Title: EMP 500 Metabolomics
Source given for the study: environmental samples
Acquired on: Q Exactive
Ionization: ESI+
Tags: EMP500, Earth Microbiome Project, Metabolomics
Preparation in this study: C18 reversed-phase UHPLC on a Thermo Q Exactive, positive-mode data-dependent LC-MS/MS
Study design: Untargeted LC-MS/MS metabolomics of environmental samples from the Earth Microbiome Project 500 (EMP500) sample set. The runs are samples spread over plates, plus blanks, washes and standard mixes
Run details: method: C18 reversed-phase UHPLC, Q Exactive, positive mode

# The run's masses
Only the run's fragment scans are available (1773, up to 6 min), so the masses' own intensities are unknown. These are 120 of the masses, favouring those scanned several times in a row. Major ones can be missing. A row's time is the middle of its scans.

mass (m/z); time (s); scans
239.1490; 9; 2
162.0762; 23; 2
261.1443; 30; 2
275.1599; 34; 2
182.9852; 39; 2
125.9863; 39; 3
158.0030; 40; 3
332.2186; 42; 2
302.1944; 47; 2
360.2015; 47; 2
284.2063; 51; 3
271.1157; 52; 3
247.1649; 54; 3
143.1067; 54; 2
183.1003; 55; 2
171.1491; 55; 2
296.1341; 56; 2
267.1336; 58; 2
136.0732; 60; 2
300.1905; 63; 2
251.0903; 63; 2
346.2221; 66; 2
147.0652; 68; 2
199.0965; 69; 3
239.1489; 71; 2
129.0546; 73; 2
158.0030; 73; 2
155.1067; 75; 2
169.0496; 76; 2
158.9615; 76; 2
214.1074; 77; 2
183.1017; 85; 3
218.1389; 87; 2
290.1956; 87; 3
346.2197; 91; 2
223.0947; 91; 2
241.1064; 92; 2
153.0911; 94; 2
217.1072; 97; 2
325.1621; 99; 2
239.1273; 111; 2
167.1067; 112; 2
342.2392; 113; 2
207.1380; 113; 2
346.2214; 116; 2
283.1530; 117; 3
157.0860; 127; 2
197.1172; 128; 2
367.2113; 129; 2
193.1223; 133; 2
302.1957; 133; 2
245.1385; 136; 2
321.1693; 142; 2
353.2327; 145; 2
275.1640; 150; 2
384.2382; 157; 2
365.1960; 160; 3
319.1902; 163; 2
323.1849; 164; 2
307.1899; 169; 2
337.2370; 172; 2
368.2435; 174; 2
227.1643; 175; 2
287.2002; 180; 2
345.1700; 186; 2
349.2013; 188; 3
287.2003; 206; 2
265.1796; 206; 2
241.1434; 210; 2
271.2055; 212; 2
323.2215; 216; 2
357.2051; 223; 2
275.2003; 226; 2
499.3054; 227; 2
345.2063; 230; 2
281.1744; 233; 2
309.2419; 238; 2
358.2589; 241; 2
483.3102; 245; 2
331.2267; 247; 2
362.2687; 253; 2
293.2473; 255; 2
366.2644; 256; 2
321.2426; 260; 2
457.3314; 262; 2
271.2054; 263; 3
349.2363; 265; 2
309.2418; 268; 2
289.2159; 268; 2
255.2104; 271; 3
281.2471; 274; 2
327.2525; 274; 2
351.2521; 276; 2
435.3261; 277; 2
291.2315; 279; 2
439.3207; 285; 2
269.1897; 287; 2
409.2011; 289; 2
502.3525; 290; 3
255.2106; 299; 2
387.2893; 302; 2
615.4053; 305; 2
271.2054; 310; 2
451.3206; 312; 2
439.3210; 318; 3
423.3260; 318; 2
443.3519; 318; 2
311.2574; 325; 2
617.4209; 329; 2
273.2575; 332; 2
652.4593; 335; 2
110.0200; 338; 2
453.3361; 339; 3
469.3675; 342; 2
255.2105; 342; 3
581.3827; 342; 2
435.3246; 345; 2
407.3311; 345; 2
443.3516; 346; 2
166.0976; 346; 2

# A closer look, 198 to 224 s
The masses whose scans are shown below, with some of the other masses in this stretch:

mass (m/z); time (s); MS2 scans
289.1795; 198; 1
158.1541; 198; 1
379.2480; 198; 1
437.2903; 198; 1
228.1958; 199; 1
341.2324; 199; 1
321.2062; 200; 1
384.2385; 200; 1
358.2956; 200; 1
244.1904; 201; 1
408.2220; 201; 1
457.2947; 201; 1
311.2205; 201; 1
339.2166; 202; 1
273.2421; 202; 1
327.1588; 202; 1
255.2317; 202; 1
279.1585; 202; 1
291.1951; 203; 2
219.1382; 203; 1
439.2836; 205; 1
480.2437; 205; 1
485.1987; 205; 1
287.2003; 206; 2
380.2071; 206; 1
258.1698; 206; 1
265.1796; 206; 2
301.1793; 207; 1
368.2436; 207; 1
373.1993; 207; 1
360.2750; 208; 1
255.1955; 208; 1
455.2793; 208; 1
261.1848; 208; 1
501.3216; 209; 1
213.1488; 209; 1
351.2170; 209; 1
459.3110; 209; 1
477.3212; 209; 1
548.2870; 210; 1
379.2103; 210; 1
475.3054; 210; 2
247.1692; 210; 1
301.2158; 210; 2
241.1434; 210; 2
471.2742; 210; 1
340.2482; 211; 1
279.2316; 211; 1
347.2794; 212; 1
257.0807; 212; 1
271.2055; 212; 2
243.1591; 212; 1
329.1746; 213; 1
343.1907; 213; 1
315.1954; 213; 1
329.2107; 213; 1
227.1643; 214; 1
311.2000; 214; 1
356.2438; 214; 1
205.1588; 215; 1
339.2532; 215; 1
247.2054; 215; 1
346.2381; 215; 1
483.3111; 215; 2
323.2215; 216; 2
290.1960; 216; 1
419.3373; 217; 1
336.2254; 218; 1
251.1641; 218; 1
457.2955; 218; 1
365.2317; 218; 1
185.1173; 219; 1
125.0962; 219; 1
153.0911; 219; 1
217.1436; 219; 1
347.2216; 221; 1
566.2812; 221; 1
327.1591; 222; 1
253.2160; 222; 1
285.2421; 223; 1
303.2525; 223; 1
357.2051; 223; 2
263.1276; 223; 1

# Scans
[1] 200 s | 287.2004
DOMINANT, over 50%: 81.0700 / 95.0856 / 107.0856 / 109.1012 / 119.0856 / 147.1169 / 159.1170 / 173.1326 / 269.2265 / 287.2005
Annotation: Fragments: 109.1012 C8H13+, 107.0856 C8H11+, 95.0856 C7H11+, 81.0700 C6H9+. Ion formula C19H27O2+; adduct and structure open.

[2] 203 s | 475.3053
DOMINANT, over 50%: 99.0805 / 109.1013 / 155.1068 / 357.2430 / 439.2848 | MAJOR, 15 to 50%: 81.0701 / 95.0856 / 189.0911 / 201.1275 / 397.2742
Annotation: Assigned ions: 439.2848 C28H39O4+, 357.2430 C23H33O3+, 109.1013 C8H13+, 99.0805 C6H11O+. Ion formula C28H43O6+; adduct and structure open.

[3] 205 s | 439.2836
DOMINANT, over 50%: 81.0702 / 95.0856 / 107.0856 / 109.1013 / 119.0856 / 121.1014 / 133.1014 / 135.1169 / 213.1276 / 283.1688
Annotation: Peaks explained: 109.1013 C8H13+, 107.0856 C8H11+, 95.0856 C7H11+, 81.0702 C6H9+. Ion formula C28H39O4+; adduct and structure open.

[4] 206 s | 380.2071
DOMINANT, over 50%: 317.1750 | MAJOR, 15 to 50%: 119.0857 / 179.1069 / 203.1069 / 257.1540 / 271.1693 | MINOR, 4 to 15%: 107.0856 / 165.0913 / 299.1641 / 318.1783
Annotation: Fragments: 317.1750 C19H25O4+, 271.1693 C18H23O2+, 257.1540 C17H21O2+, 203.1069 C13H15O2+, 179.1069 C11H15O2+, 119.0857 C9H11+. Likely formula C20H26O6 ([M+NH4]+, ion C20H30NO6+).

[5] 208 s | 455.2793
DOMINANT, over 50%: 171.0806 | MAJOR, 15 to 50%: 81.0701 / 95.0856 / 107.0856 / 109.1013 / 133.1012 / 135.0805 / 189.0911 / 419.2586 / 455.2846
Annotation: Ion formula C28H39O5+; adduct and structure open.

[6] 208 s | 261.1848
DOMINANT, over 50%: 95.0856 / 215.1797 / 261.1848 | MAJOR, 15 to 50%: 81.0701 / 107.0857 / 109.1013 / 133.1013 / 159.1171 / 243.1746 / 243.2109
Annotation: Fragment formulas: 215.1797 C16H23+, 95.0856 C7H11+, 81.0701 C6H9+. Ion formula C17H25O2+; adduct and structure open.

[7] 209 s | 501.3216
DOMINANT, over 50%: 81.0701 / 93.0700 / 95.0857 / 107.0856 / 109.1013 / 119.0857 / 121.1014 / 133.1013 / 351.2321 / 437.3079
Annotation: Fragment formulas: 351.2321 C24H31O2+, 109.1013 C8H13+, 107.0856 C8H11+, 95.0857 C7H11+, 93.0700 C7H9+, 81.0701 C6H9+. Ion formula C30H45O6+; adduct and structure open.

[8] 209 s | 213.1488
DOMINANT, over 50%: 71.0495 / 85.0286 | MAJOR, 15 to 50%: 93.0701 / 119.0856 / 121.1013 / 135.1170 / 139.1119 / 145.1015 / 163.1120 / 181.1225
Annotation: Peaks explained: 181.1225 C11H17O2+, 163.1120 C11H15O+, 139.1119 C9H15O+, 119.0856 C9H11+, 85.0286 C4H5O2+, 71.0495 C4H7O+. Ion formula C12H21O3+; adduct and structure open.

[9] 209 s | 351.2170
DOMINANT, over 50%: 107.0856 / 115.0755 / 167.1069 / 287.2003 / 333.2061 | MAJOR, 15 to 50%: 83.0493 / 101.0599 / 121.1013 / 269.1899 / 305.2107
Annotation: Fragments: 287.2003 C19H27O2+, 167.1069 C10H15O2+, 115.0755 C6H11O2+. Ion formula C20H31O5+; adduct and structure open.

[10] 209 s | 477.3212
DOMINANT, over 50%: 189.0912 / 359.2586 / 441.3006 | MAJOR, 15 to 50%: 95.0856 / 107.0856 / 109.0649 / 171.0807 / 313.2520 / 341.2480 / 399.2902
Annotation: Ion formula C28H45O6+; adduct and structure open.

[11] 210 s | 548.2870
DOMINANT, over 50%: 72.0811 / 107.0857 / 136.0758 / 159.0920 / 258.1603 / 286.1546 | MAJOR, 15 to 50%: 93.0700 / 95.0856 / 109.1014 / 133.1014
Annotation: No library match. Formula: undetermined. Small ions: 159.0920 C10H11N2+, 136.0758 C8H10NO+, 109.1014 C8H13+, 107.0857 C8H11+, 72.0811 C4H10N+.

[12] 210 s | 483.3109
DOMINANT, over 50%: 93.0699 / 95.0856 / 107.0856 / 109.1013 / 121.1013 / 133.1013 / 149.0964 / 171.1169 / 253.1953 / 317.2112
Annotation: Ion formula C30H43O5+; adduct and structure open. Another ion of the same compound would help confirm this.

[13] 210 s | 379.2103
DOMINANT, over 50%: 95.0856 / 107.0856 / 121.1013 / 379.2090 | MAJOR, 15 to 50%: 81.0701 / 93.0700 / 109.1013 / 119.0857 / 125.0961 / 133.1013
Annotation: Fragment formulas: 119.0857 C9H11+, 109.1013 C8H13+, 107.0856 C8H11+, 95.0856 C7H11+, 93.0700 C7H9+, 81.0701 C6H9+. Likely formula C19H32O6 ([M+Na]+, ion C19H32NaO6+).
Structure candidates for C19H32O6 [M+Na]+, most likely first: 0.28 CCCCCC(C=CC1C2CC(OO2)C1CCCCC(=O)OC)OO; 0.04 CCC=CCC(OO)C1CC(C=CCCCCCCC(=O)OC)OO1; 0.03 CCC1C2CC(OO2)C1C=CC(CCCCCCCC(=O)OC)OO; 0.65 other

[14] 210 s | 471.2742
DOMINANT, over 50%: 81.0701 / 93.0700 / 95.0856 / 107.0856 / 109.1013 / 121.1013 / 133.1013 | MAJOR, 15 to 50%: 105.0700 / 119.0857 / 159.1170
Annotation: Assigned product ions: 109.1013 C8H13+, 107.0856 C8H11+, 95.0856 C7H11+. Ion formula C28H39O6+; adduct and structure open.

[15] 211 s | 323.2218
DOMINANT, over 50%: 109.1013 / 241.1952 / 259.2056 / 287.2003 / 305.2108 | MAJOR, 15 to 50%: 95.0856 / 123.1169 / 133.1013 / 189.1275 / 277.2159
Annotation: Assigned product ions: 305.2108 C19H29O3+, 287.2003 C19H27O2+, 259.2056 C18H27O+, 241.1952 C18H25+, 189.1275 C13H17O+, 109.1013 C8H13+. Likely formula C19H30O4 ([M+H]+, ion C19H31O4+).

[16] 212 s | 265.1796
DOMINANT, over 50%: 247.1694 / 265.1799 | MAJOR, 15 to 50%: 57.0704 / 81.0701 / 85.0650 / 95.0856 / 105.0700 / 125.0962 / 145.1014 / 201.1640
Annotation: Fragments: 247.1694 C16H23O2+, 95.0856 C7H11+. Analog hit: 12,15-dihydroxy-7-methyl-8-oxabicyclo[11.3.0]hexadeca-2,10-dien-9-one | CC1CCCC=CC2CC(O)CC2C(O)C=CC(=O)O1 | [M+H-H2O]+ | delta +2.0157 | +H2. (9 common, 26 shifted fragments) Ion formula C16H25O3+. Probably two more hydrogens (a reduced form); the site is not known. The link is tentative.

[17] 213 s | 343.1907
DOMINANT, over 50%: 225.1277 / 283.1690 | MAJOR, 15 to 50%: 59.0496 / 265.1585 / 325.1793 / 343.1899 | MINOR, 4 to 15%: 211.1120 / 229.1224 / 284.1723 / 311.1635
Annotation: Fragment formulas: 283.1690 C19H23O2+, 225.1277 C16H17O+. Ion formula C21H27O4+; adduct and structure open. Likely class: Prenol lipids.

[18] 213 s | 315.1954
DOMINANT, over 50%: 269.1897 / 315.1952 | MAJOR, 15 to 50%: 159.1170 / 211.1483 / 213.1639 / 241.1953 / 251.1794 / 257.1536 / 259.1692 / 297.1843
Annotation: Peaks explained: 297.1843 C20H25O2+, 269.1897 C19H25O+, 213.1639 C16H21+, 211.1483 C16H19+. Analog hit: 7-hydroxy-1,4a-dimethyl-9-oxo-7-propan-2-yl-2,3,4,4b,5,6,10,10a-octahydrophenanthrene-1-carboxylic acid | CC(C)C1(O)C=C2C(=O)CC3C(C)(C(=O)O)CCCC3(C)C2CC1 | [M+H-H2O]+ | delta -2.0157 | -H2. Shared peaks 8, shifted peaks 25. That gives C20H27O3+. Treat the relationship as a lead only.

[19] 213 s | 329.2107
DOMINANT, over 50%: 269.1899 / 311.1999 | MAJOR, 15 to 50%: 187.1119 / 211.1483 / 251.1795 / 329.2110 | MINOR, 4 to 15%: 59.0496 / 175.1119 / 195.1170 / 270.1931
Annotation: Assigned ions: 311.1999 C21H27O2+, 269.1899 C19H25O+, 251.1795 C19H23+, 211.1483 C16H19+, 175.1119 C12H15O+, 59.0496 C3H7O+. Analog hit: 9-hydroxy-7-(2-hydroxypropan-2-yl)-1,4a-dimethyl-2,3,4,9,10,10a-hexahydrophenanthrene-1-carboxylic acid | CC(C)(O)c1ccc2c(c1)C(O)CC1C(C)(C(=O)O)CCCC21C | [M+H-H2O]+ | delta +14.0157 | +CH2. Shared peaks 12, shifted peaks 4. Ion formula C21H29O3+. The formula is firmer than the structure.

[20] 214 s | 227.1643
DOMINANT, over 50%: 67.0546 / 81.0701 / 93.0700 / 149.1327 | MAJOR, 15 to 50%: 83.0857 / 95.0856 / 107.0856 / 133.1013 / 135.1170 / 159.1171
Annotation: Assigned ions: 149.1327 C11H17+, 93.0700 C7H9+, 81.0701 C6H9+, 67.0546 C5H7+. Likely formula C13H22O3 ([M+H]+, ion C13H23O3+). Likely class: Fatty Acyls.

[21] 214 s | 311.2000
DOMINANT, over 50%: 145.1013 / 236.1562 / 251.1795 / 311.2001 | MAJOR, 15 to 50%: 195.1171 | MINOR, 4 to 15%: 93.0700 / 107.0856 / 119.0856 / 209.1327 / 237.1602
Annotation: Ion formula C21H27O2+; adduct and structure open.
Structure candidates, most likely first: 0.20 Methyl 7,15-dihydroxydehydroabietate, COC(=O)C1(C)CCCC2(C)c3ccc(C(C)(C)O)cc3C(O)CC12 as [M+H-2H2O]+; 0.17 COC(=O)C1(C)CCCC2(C)C1=CC(O)c1cc(C(C)C)ccc12 as [M+H-H2O]+; 0.63 other

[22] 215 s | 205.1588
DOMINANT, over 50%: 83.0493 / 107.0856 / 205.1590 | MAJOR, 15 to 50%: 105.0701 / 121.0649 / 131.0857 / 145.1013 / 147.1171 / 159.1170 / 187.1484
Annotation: Peaks explained: 187.1484 C14H19+, 121.0649 C8H9O+, 107.0856 C8H11+, 105.0701 C8H9+, 83.0493 C5H7O+. Ion formula C14H21O+; adduct and structure open.

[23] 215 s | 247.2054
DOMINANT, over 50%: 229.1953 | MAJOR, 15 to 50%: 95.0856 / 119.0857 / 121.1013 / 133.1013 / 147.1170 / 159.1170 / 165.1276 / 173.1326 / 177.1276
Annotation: Fragment formulas: 229.1953 C17H25+, 177.1276 C12H17O+, 119.0857 C9H11+, 95.0856 C7H11+. Ion formula C17H27O+; adduct and structure open.
Structure candidates for C17H26O [M+H]+, most likely first: 0.13 CC(=O)CC1(C)C2CC3(CC=C2C)C(C)CCC13; 0.03 CCC=CCC=CCC=CCC=CCCC(C)=O (in silico); 0.84 other

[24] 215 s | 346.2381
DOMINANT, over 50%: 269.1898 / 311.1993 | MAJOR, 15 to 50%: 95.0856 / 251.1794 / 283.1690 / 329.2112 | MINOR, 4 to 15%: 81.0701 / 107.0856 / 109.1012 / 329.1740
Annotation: Peaks explained: 329.2112 C21H29O3+, 283.1690 C19H23O2+, 269.1898 C19H25O+, 251.1794 C19H23+, 95.0856 C7H11+, 81.0701 C6H9+. Likely formula C21H28O3 ([M+NH4]+, ion C21H32NO3+).

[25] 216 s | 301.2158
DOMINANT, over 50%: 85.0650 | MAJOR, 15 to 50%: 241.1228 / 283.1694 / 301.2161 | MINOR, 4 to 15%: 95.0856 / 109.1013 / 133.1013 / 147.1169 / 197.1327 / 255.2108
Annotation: Assigned ions: 255.2108 C19H27+, 109.1013 C8H13+, 85.0650 C5H9O+. Ion formula C20H29O2+; adduct and structure open.

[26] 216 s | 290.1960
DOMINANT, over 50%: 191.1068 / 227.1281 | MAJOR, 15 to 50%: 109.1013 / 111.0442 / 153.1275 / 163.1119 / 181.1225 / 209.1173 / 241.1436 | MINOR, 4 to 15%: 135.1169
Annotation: Assigned product ions: 227.1281 C12H19O4+, 191.1068 C12H15O2+, 181.1225 C11H17O2+, 163.1119 C11H15O+. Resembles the [M+NH4]+ spectrum of 4-Oxododecanedioic acid (O=C(O)CCCCCCCC(=O)CCC(=O)O, m/z 262.1649); the precursor differs by +C2H4. (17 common, 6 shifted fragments) That gives C14H24O5 ([M+NH4]+). The link is tentative.

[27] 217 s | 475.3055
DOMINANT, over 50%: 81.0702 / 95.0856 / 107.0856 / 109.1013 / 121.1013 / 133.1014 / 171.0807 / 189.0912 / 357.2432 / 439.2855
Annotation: Ion formula C28H43O6+; adduct and structure open.

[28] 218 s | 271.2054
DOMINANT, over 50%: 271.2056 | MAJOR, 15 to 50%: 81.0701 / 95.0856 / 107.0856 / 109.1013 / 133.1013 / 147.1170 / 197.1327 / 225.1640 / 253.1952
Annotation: Fragment formulas: 253.1952 C19H25+, 95.0856 C7H11+, 81.0701 C6H9+. Ion formula C19H27O+; adduct and structure open. Likely class: Steroids and steroid derivatives.

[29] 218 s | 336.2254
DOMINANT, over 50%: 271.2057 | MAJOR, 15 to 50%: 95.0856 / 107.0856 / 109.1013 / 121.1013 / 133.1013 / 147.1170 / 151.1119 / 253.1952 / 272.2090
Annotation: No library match. Formula: undetermined. Small ions: 151.1119 C10H15O+, 109.1013 C8H13+, 107.0856 C8H11+, 95.0856 C7H11+.

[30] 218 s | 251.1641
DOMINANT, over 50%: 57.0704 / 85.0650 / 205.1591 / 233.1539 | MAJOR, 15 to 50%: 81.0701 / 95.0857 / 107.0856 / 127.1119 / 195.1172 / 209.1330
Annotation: Fragment formulas: 233.1539 C15H21O2+, 205.1591 C14H21O+, 85.0650 C5H9O+. Likely formula C15H22O3 ([M+H]+, ion C15H23O3+).

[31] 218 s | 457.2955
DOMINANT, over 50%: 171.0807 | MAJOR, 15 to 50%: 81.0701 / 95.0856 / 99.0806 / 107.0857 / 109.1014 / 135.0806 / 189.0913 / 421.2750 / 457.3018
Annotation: Fragment formulas: 171.0807 C12H11O+, 109.1014 C8H13+. Ion formula C28H41O5+; adduct and structure open. Likely class: Steroids and steroid derivatives.

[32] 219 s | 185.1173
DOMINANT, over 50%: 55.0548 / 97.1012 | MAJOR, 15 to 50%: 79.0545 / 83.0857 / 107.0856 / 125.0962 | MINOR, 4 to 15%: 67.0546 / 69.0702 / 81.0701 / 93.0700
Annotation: Fragment formulas: 125.0962 C8H13O+, 107.0856 C8H11+, 97.1012 C7H13+, 83.0857 C6H11+, 79.0545 C6H7+, 55.0548 C4H7+. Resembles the [M+H-H2O]+ spectrum of Azelaic acid (O=C(O)CCCCCCCC(=O)O, m/z 171.1016); the precursor differs by +CH2. 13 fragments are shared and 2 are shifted. Ion formula C10H17O3+. Most simply one more CH2 (methylated form or homolog), position undetermined. The scaffold is a hypothesis.

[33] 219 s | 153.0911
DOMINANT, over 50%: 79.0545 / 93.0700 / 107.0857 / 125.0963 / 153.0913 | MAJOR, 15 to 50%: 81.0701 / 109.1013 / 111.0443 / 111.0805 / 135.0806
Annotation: Fragment formulas: 135.0806 C9H11O+, 125.0963 C8H13O+, 111.0805 C7H11O+, 107.0857 C8H11+, 93.0700 C7H9+, 79.0545 C6H7+. Ion formula C9H13O2+; adduct and structure open. May be an in-source fragment.

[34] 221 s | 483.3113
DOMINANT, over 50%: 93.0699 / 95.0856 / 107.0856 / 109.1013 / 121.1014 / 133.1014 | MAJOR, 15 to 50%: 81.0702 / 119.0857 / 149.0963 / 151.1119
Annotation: Best ion formula, uncertain: C30H43O5+. Another ion of the same compound would help confirm this.

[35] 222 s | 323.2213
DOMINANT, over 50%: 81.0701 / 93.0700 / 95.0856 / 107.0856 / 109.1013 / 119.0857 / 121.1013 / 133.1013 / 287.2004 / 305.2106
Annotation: Assigned ions: 109.1013 C8H13+, 107.0856 C8H11+, 95.0856 C7H11+, 81.0701 C6H9+. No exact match. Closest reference: FA 18:2;O3 ([M+H-2H2O]+ 293.2111), shifted by +30.0106 (+CH2O). (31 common, 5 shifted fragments) Ion formula C19H31O4+. The scaffold is a hypothesis.

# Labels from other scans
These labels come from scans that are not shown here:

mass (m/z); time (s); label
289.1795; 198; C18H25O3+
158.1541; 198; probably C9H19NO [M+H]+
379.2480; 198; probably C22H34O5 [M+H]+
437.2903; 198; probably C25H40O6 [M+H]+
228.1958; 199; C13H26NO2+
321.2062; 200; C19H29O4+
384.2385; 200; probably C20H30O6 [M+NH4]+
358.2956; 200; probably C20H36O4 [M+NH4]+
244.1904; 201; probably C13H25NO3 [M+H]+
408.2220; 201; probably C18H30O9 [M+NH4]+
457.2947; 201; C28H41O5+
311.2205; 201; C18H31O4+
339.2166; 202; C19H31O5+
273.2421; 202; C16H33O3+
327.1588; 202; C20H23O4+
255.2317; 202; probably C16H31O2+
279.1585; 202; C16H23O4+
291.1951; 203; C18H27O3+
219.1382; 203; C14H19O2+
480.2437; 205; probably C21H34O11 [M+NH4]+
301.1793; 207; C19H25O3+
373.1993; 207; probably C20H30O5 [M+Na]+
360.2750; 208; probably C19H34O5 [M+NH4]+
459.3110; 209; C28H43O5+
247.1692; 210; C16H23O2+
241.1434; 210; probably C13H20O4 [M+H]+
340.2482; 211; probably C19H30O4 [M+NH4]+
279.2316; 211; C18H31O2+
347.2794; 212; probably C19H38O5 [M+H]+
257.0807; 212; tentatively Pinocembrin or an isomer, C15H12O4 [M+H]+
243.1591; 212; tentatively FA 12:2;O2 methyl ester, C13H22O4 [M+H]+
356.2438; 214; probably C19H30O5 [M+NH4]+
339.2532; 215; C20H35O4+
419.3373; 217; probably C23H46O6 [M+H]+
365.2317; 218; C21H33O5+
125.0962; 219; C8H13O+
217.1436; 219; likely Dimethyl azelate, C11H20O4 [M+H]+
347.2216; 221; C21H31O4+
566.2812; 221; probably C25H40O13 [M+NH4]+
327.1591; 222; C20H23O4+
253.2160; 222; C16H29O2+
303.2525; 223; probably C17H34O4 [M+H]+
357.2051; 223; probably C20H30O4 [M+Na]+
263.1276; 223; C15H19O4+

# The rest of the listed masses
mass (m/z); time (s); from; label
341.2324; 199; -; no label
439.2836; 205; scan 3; C28H39O4+
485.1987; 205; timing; probably [M+Na]+ of the molecule that gives 480.2437 (C21H34O11)
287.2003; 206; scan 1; C19H27O2+
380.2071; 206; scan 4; probably C20H26O6 [M+NH4]+
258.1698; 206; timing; probably [M+NH4]+ of the molecule that gives 241.1434 (C13H20O4)
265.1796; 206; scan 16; C16H25O3+
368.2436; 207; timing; probably [M+NH4]+ of the molecule that gives 373.1993 (C20H30O5)
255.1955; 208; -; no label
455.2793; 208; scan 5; C28H39O5+
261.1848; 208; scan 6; C17H25O2+
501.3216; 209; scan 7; C30H45O6+
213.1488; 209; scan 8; C12H21O3+
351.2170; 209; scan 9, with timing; probably [M+H]+ of the molecule that gives 373.1993 (C20H30O5)
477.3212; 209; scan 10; C28H45O6+
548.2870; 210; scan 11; no label
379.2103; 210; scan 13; probably C19H32O6 [M+Na]+
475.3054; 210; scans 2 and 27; C28H43O6+
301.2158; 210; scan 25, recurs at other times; C20H29O2+ (perhaps background, or a peak's tail)
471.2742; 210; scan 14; C28H39O6+
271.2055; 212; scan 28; C19H27O+
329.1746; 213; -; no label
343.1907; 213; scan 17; C21H27O4+
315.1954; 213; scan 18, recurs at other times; C20H27O3+ (perhaps background, or a peak's tail)
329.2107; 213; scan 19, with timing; probably [M+H]+ of the molecule that gives 346.2381 (C21H28O3)
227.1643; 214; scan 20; probably C13H22O3 [M+H]+
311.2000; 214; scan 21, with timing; probably [M+H-H2O]+ of the molecule that gives 346.2381 (C21H28O3)
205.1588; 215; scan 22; C14H21O+
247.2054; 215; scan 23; C17H27O+
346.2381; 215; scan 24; probably C21H28O3 [M+NH4]+
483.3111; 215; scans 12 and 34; probably C30H43O5+
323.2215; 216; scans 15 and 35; probably C19H30O4 [M+H]+
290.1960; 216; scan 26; probably C14H24O5 [M+NH4]+
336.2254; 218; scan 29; no label
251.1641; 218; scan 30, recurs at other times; probably C15H22O3 [M+H]+ (perhaps background, or a peak's tail)
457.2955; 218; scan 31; C28H41O5+
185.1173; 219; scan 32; C10H17O3+
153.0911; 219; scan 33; C9H13O2+
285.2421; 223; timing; probably [M+H-H2O]+ of the molecule that gives 303.2525 (C17H34O4)

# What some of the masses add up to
- At 205 s, 2 masses probably come from one molecule, C21H34O11: 480.2437 [M+NH4]+ and 485.1987 [M+Na]+.
- At 207 s, 3 masses probably come from one molecule, C20H30O5: 373.1993 [M+Na]+, 351.2170 [M+H]+ and 368.2436 [M+NH4]+.
- At 210 s, 2 masses probably come from one molecule, C13H20O4: 241.1434 [M+H]+ and 258.1698 [M+NH4]+.
- At 215 s, 3 masses probably come from one molecule, C21H28O3: 346.2381 [M+NH4]+, 329.2107 [M+H]+ and 311.2000 [M+H-H2O]+.
- At 223 s, 2 masses probably come from one molecule, C17H34O4: 303.2525 [M+H]+ and 285.2421 [M+H-H2O]+.